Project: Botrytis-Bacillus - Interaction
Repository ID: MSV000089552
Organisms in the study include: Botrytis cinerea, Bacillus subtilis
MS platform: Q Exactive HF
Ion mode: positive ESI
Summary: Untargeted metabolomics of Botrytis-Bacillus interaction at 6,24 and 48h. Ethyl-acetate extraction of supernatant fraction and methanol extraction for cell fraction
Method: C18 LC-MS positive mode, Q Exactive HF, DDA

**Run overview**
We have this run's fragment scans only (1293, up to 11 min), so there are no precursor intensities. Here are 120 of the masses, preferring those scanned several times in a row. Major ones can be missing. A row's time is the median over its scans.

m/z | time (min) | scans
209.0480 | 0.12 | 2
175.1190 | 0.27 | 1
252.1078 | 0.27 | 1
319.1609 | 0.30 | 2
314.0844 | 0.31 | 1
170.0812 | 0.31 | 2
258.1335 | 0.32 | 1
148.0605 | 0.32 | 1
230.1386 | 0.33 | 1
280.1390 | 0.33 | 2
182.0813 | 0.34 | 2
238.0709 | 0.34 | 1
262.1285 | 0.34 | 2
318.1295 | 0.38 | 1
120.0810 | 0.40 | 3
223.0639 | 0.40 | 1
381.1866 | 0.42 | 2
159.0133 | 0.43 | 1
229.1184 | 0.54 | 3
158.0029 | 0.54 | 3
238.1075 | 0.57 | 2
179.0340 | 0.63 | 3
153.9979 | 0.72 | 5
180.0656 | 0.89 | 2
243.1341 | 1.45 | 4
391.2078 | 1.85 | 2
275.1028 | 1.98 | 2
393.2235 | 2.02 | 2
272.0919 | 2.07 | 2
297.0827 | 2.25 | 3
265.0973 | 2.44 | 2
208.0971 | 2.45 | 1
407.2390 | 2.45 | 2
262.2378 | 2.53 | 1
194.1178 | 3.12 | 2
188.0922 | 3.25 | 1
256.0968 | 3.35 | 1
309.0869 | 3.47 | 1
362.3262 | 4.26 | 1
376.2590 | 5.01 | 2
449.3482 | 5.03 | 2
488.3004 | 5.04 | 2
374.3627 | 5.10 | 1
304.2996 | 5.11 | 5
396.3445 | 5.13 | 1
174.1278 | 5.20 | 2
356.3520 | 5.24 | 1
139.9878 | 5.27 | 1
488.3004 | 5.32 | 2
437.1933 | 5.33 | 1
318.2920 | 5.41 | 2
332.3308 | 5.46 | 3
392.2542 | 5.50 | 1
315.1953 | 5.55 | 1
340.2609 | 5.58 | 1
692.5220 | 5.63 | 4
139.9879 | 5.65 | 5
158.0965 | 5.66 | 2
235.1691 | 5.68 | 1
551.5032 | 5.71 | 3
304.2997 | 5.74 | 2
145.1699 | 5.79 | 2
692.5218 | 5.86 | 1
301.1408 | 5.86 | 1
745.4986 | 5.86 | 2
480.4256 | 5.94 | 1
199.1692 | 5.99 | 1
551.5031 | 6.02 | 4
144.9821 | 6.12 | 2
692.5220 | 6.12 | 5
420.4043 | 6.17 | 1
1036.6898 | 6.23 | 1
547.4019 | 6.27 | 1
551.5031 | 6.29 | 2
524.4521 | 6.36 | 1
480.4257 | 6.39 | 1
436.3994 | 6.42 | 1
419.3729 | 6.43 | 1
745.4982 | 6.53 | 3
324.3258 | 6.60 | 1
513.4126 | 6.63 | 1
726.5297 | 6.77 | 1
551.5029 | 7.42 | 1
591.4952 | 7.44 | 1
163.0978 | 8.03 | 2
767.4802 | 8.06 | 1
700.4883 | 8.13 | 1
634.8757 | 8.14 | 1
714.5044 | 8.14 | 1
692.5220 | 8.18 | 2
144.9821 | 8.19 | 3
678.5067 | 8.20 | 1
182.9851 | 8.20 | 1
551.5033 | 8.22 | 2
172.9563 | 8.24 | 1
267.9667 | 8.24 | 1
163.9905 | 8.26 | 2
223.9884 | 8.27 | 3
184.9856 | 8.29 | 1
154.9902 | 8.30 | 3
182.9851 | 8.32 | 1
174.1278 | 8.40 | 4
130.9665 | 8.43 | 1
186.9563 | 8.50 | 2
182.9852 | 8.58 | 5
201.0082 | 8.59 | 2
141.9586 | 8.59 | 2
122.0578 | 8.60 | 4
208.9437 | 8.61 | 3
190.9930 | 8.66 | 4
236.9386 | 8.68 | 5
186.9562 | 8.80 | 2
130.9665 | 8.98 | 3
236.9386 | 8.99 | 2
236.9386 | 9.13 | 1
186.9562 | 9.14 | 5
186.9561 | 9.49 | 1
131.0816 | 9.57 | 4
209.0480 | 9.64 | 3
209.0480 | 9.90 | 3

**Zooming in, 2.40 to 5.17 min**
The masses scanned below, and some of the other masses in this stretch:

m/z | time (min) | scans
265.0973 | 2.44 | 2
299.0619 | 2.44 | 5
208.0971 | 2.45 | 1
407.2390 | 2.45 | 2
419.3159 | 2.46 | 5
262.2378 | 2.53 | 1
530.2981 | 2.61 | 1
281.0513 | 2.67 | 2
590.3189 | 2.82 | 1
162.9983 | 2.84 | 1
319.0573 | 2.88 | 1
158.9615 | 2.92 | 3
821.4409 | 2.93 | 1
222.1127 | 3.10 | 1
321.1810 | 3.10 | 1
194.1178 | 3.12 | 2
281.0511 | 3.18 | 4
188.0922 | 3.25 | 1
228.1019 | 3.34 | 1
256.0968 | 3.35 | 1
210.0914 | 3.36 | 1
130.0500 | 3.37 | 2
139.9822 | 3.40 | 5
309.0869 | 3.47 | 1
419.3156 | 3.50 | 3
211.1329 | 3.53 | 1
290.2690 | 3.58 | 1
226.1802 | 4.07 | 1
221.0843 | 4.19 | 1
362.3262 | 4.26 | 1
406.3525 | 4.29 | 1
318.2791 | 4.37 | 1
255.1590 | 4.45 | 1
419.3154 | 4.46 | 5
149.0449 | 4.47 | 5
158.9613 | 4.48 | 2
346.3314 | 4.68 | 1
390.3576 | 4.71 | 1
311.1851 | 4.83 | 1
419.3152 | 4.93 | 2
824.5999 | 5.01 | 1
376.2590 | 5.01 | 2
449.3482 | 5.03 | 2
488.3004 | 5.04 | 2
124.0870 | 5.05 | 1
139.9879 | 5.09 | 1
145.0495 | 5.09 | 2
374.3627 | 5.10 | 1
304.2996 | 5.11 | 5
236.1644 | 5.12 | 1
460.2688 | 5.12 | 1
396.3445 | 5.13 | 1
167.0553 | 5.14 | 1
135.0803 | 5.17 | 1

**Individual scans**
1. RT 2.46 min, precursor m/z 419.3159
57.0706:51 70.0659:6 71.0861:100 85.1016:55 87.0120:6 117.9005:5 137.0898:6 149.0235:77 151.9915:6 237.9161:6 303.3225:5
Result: Likely formula C26H42O4 ([M+H]+, ion C26H43O4+).
Annotated peaks: m/z 57.0706 C4H9+ | m/z 71.0861 C5H11+ | m/z 85.1016 C6H13+ | m/z 149.0235 C8H5O3+

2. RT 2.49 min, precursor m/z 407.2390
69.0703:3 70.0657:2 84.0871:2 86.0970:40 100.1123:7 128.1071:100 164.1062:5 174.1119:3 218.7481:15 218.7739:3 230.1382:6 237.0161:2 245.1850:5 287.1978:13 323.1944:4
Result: Ion formula probably C18H35N2O8+. Another ion of the same compound would help confirm this.
Annotated peaks: m/z 86.0970 C5H12N+ | m/z 100.1123 C6H14N+ | m/z 128.1071 C7H14NO+ | m/z 230.1382 C11H20NO4+ | m/z 287.1978 C14H27N2O4+

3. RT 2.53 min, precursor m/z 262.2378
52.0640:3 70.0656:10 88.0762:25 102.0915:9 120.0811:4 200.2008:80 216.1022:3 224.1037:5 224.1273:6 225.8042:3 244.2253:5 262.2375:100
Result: Tentatively 2-[2-(2-hydroxyethoxy)ethyl-octylamino]ethanol, CCCCCCCCN(CCO)CCOCCO (C14H31NO3, [M+H]+).
Annotated peaks: m/z 70.0656 C4H8N+ | m/z 88.0762 C4H10NO+ | m/z 102.0915 C5H12NO+ | m/z 200.2008 C12H26NO+ (C2H6O2 lost) | m/z 262.2375 precursor
Chance of each structure for C14H31NO3 [M+H]+: 2-[2-(2-hydroxyethoxy)ethyl-octylamino]ethanol, CCCCCCCCN(CCO)CCOCCO (0.69) | none of these (0.31)

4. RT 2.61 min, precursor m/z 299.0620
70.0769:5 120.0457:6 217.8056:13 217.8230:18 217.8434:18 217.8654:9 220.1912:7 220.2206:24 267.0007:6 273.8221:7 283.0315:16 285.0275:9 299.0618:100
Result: Ion formula probably C12H16N2O3PS+. A better scan would help confirm this.

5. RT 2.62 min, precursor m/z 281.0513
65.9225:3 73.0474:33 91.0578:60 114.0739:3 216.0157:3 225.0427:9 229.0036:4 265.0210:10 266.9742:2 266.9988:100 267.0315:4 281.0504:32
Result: Reads as siloxane background ion.

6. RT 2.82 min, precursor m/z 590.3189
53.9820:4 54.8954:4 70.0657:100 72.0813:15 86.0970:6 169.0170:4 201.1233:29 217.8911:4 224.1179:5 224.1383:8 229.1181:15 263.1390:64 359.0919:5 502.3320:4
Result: [M+H]+ of C29H43N5O8; a weak lead is CC(C)CC(N)C(=O)NC(C(=O)NC(Cc1ccccc1)C(=O)N1CCCC1C(=O)NC(CC(=O)O)C(=O)O)C(C)C or something close to it.
Annotated peaks: m/z 70.0657 C4H8N+ | m/z 72.0813 C4H10N+ | m/z 86.0970 C5H12N+ | m/z 201.1233 C9H17N2O3+ | m/z 224.1179 C14H14N3+ | m/z 229.1181 C10H17N2O4+ | m/z 263.1390 C14H19N2O3+

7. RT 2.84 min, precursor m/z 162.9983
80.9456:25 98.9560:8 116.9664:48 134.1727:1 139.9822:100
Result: Reads as inorganic or metal-containing ion.

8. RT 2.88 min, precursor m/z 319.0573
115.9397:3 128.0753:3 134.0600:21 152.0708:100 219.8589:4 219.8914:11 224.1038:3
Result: Tentative formulas, best first: C9H16N2NaO7S+, score 0.10. By mass alone: 134.0600 C8H8NO+.

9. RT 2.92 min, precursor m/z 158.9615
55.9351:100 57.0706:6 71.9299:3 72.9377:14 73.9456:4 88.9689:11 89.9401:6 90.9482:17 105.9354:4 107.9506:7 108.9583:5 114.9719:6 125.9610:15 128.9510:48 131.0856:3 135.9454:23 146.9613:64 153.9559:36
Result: Reads as salt cluster ion.

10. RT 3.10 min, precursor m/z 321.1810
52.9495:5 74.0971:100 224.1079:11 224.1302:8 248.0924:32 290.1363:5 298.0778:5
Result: Likely formula C17H24N2O4 ([M+H]+, ion C17H25N2O4+).
Annotated peaks: m/z 74.0971 C4H12N+ | m/z 224.1079 C15H14NO+ | m/z 248.0924 C13H14NO4+ (C4H11N lost)

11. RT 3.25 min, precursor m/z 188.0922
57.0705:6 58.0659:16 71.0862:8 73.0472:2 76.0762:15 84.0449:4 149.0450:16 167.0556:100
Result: Reads as siloxane background ion.

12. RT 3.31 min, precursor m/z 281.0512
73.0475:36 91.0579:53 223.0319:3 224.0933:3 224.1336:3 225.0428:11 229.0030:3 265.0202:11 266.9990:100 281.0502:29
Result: Reads as siloxane background ion.

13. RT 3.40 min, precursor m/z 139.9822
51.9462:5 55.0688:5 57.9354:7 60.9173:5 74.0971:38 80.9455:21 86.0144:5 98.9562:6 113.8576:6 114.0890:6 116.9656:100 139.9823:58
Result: Reads as inorganic or metal-containing ion.

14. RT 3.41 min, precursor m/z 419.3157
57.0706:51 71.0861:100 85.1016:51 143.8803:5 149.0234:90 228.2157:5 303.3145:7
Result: Likely formula C26H42O4 ([M+H]+, ion C26H43O4+).
Annotated peaks: m/z 57.0706 C4H9+ | m/z 71.0861 C5H11+ | m/z 85.1016 C6H13+ | m/z 149.0234 C8H5O3+

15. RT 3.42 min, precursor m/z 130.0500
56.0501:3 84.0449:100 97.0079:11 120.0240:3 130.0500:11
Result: Likely formula C5H7NO3 ([M+H]+, ion C5H8NO3+).
Annotated peaks: m/z 84.0449 C4H6NO+ (CH2O2 lost) | m/z 130.0500 precursor
Chance of each structure for C5H7NO3 [M+H]+: Pyroglutamic acid, O=C1CCC(C(=O)O)N1 (0.27) | 4-Oxoproline, O=C1CNC(C(=O)O)C1 (0.04) | none of these (0.69)

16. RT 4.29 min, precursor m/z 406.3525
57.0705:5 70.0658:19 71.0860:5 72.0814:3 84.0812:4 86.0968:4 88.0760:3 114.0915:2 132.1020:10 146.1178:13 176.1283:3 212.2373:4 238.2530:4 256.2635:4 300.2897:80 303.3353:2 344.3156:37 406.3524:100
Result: [M+H]+ of C22H47NO5; a weak lead is CCCCCCCCCCCCN(CCOCCO)CCOCCOCCO or something close to it.
Annotated peaks: m/z 57.0705 C4H9+ | m/z 70.0658 C4H8N+ | m/z 71.0860 C5H11+ | m/z 72.0814 C4H10N+ | m/z 84.0812 C5H10N+ | m/z 86.0968 C5H12N+ | m/z 132.1020 C6H14NO2+ | m/z 146.1178 C7H16NO2+ | m/z 212.2373 C14H30N+ | m/z 256.2635 C16H34NO+ | m/z 300.2897 C18H38NO2+ | m/z 344.3156 C20H42NO3+ (C2H6O2 lost) | m/z 406.3524 precursor

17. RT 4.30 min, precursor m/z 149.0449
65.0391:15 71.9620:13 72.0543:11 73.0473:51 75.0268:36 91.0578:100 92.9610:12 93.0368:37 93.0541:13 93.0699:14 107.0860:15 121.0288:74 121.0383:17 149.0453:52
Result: Unknown.

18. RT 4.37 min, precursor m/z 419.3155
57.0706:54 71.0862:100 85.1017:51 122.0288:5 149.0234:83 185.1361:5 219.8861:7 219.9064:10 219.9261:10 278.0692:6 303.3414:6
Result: Likely formula C26H42O4 ([M+H]+, ion C26H43O4+).
Annotated peaks: m/z 57.0706 C4H9+ | m/z 71.0862 C5H11+ | m/z 85.1017 C6H13+ | m/z 149.0234 C8H5O3+

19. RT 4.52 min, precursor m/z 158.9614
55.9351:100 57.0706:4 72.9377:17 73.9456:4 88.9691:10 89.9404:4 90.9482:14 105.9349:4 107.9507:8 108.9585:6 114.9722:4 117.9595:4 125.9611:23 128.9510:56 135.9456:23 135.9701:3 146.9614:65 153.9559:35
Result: Reads as salt cluster ion.

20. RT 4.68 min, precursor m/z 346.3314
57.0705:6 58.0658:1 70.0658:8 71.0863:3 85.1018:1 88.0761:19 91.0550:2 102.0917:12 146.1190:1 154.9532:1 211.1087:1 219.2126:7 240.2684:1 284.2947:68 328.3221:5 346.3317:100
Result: [M+H]+ of C20H43NO3; a weak lead is 2-[2-(2-hydroxyethoxy)ethyl-tetradecylamino]ethanol, CCCCCCCCCCCCCCN(CCO)CCOCCO or something close to it.
Annotated peaks: m/z 57.0705 C4H9+ | m/z 70.0658 C4H8N+ | m/z 71.0863 C5H11+ | m/z 88.0761 C4H10NO+ | m/z 102.0917 C5H12NO+ | m/z 284.2947 C18H38NO+ (C2H6O2 lost) | m/z 328.3221 C20H42NO2+ (H2O lost) | m/z 346.3317 precursor

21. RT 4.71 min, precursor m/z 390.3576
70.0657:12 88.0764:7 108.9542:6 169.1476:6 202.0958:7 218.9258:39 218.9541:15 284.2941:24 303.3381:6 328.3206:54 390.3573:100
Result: Ion formula C22H48NO4+; adduct and structure open. A better scan would help confirm this.

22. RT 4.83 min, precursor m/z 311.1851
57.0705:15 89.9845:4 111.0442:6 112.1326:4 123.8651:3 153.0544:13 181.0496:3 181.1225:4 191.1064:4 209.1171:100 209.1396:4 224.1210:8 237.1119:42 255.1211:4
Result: Likely formula C17H26O5 ([M+H]+, ion C17H27O5+). A better scan would help confirm this.
Annotated peaks: m/z 57.0705 C4H9+ | m/z 111.0442 C6H7O2+ | m/z 153.0544 C8H9O3+ | m/z 191.1064 C12H15O2+ | m/z 209.1171 C12H17O3+ | m/z 209.1396 C9H21O5+ | m/z 237.1119 C13H17O4+ (C4H10O lost)

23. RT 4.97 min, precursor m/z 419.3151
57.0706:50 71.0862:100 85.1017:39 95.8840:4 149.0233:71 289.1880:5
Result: Likely formula C26H42O4 ([M+H]+, ion C26H43O4+).
Annotated peaks: m/z 57.0706 C4H9+ | m/z 71.0862 C5H11+ | m/z 85.1017 C6H13+ | m/z 149.0233 C8H5O3+

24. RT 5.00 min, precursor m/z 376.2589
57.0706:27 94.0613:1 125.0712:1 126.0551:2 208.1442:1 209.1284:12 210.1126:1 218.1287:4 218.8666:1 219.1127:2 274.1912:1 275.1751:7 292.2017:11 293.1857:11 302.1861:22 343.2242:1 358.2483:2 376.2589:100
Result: [M+H]+ of C21H33N3O3, probably CC(C)(C)C(=O)Nc1cc(NC(=O)C(C)(C)C)cc(NC(=O)C(C)(C)C)c1.
Annotated peaks: m/z 57.0706 C4H9+ | m/z 125.0712 C6H9N2O+ | m/z 126.0551 C6H8NO2+ | m/z 208.1442 C11H18N3O+ | m/z 209.1284 C11H17N2O2+ | m/z 210.1126 C11H16NO3+ | m/z 218.1287 C12H16N3O+ | m/z 219.1127 C12H15N2O2+ | m/z 275.1751 C16H23N2O2+ | m/z 292.2017 C16H26N3O2+ (C5H8O lost) | m/z 293.1857 C16H25N2O3+ (C5H9N lost) | m/z 302.1861 C17H24N3O2+ (C4H10O lost) | m/z 376.2589 precursor
Chance of each structure for C21H33N3O3 [M+H]+: CC(C)(C)C(=O)Nc1cc(NC(=O)C(C)(C)C)cc(NC(=O)C(C)(C)C)c1 (0.75) | none of these (0.25)

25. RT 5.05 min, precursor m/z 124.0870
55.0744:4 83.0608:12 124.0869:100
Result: Ion formula C6H10N3+; adduct and structure open. A better scan would help confirm this.
Annotated peaks: m/z 83.0608 C4H7N2+ (C2H3N lost) | m/z 124.0869 precursor

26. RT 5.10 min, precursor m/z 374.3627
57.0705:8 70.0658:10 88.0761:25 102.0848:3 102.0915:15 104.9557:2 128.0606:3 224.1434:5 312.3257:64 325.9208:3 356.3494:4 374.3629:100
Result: [M+H]+ of C22H47NO3; a weak lead is 2-[hexadecyl-[2-(2-hydroxyethoxy)ethyl]amino]ethanol, CCCCCCCCCCCCCCCCN(CCO)CCOCCO or something close to it.
Annotated peaks: m/z 57.0705 C4H9+ | m/z 70.0658 C4H8N+ | m/z 88.0761 C4H10NO+ | m/z 102.0915 C5H12NO+ | m/z 312.3257 C20H42NO+ (C2H6O2 lost) | m/z 374.3629 precursor

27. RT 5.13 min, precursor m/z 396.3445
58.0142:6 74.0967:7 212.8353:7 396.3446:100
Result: Comes out with scan 26, and together they fit one molecule, C22H47NO3, as [M+H]+ there and [M+Na]+ here. So this ion is probably C22H47NNaO3+.

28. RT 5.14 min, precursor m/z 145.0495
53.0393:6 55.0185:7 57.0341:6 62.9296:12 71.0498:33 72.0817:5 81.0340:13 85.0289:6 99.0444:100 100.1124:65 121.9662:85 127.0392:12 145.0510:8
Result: Ion formula C6H9O4+; adduct and structure open. Possibly formed in the source. Much of the strong signal is not assigned to this ion.

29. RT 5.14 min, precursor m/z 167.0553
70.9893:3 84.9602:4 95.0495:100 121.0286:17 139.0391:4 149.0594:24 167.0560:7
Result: Ion formula probably C5H11O6+. Possibly formed in the source. Much of the strong signal is not assigned to this ion.

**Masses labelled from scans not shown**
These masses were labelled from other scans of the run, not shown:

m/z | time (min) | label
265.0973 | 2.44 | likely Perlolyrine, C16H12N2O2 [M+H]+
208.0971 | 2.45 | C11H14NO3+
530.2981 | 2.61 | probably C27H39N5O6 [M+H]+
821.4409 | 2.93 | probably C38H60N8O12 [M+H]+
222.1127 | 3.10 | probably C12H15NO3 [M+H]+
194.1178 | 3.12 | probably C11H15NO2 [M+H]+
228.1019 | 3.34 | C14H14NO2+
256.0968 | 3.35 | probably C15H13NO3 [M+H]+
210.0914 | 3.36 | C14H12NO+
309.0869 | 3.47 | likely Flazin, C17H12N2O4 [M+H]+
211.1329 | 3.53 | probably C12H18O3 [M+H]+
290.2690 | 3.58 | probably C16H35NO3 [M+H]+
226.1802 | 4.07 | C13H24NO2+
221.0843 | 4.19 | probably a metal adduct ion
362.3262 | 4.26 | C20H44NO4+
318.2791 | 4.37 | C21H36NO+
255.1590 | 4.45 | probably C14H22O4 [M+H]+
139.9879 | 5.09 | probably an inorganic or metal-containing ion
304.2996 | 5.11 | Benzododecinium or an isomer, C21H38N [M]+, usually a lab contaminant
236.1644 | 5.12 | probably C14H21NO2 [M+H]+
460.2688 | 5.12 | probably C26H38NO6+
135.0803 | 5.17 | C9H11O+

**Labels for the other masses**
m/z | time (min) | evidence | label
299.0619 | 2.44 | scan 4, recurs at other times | tentatively C12H16N2O3PS+ (perhaps background, or a peak's tail)
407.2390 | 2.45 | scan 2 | tentatively C18H35N2O8+
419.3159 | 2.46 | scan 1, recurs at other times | probably C26H42O4 [M+H]+ (perhaps background, or a peak's tail)
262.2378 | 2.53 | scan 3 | tentatively 2-[2-(2-hydroxyethoxy)ethyl-octylamino]ethanol, C14H31NO3 [M+H]+, usually a lab contaminant
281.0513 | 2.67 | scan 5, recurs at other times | probably a siloxane background ion (perhaps background, or a peak's tail)
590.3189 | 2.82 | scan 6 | tentatively CC(C)CC(N)C(=O)NC(C(=O)NC(Cc1ccccc1)C(=O)N1CCCC1C(=O)NC(CC(=O)O)C(=O)O)C(C)C or an isomer, C29H43N5O8 [M+H]+
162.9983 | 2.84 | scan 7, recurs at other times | probably an inorganic or metal-containing ion (perhaps background, or a peak's tail)
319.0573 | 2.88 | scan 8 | unlabelled
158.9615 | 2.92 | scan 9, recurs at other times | probably a salt cluster ion (perhaps background, or a peak's tail)
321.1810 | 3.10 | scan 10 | probably C17H24N2O4 [M+H]+
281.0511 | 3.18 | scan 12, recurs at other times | probably a siloxane background ion (perhaps background, or a peak's tail)
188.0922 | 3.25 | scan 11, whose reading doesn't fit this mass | unlabelled
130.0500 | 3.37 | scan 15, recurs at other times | probably C5H7NO3 [M+H]+ (perhaps background, or a peak's tail)
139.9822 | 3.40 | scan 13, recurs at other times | probably an inorganic or metal-containing ion (perhaps background, or a peak's tail)
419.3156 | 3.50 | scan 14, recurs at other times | probably C26H42O4 [M+H]+ (perhaps background, or a peak's tail)
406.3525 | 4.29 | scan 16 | tentatively CCCCCCCCCCCCN(CCOCCO)CCOCCOCCO or an isomer, C22H47NO5 [M+H]+, usually a lab contaminant
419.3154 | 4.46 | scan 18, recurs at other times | probably C26H42O4 [M+H]+ (perhaps background, or a peak's tail)
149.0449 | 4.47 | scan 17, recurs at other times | unlabelled (perhaps background, or a peak's tail)
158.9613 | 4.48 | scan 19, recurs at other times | probably a salt cluster ion (perhaps background, or a peak's tail)
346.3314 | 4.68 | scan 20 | tentatively 2-[2-(2-hydroxyethoxy)ethyl-tetradecylamino]ethanol or an isomer, C20H43NO3 [M+H]+, usually a lab contaminant
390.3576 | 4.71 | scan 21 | probably C22H48NO4+
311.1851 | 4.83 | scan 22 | probably C17H26O5 [M+H]+
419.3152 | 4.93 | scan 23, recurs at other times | probably C26H42O4 [M+H]+ (perhaps background, or a peak's tail)
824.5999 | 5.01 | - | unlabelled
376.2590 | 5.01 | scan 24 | likely CC(C)(C)C(=O)Nc1cc(NC(=O)C(C)(C)C)cc(NC(=O)C(C)(C)C)c1, C21H33N3O3 [M+H]+, usually a lab contaminant
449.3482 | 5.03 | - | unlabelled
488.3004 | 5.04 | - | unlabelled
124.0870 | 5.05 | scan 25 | probably C6H10N3+
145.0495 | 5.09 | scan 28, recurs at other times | probably C6H9O4+ (the spectrum may be mixed) (perhaps background, or a peak's tail)
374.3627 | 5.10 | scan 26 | tentatively 2-[hexadecyl-[2-(2-hydroxyethoxy)ethyl]amino]ethanol or an isomer, C22H47NO3 [M+H]+, usually a lab contaminant
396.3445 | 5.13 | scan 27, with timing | probably [M+Na]+ of the molecule that gives 374.3627 (C22H47NO3), usually a lab contaminant
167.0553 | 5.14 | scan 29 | tentatively C5H11O6+ (the spectrum may be mixed)

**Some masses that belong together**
- At 5.10 min, 2 masses probably come from one molecule, tentatively 2-[hexadecyl-[2-(2-hydroxyethoxy)ethyl]amino]ethanol or an isomer (C22H47NO3), usually a lab contaminant: 374.3627 [M+H]+ and 396.3445 [M+Na]+.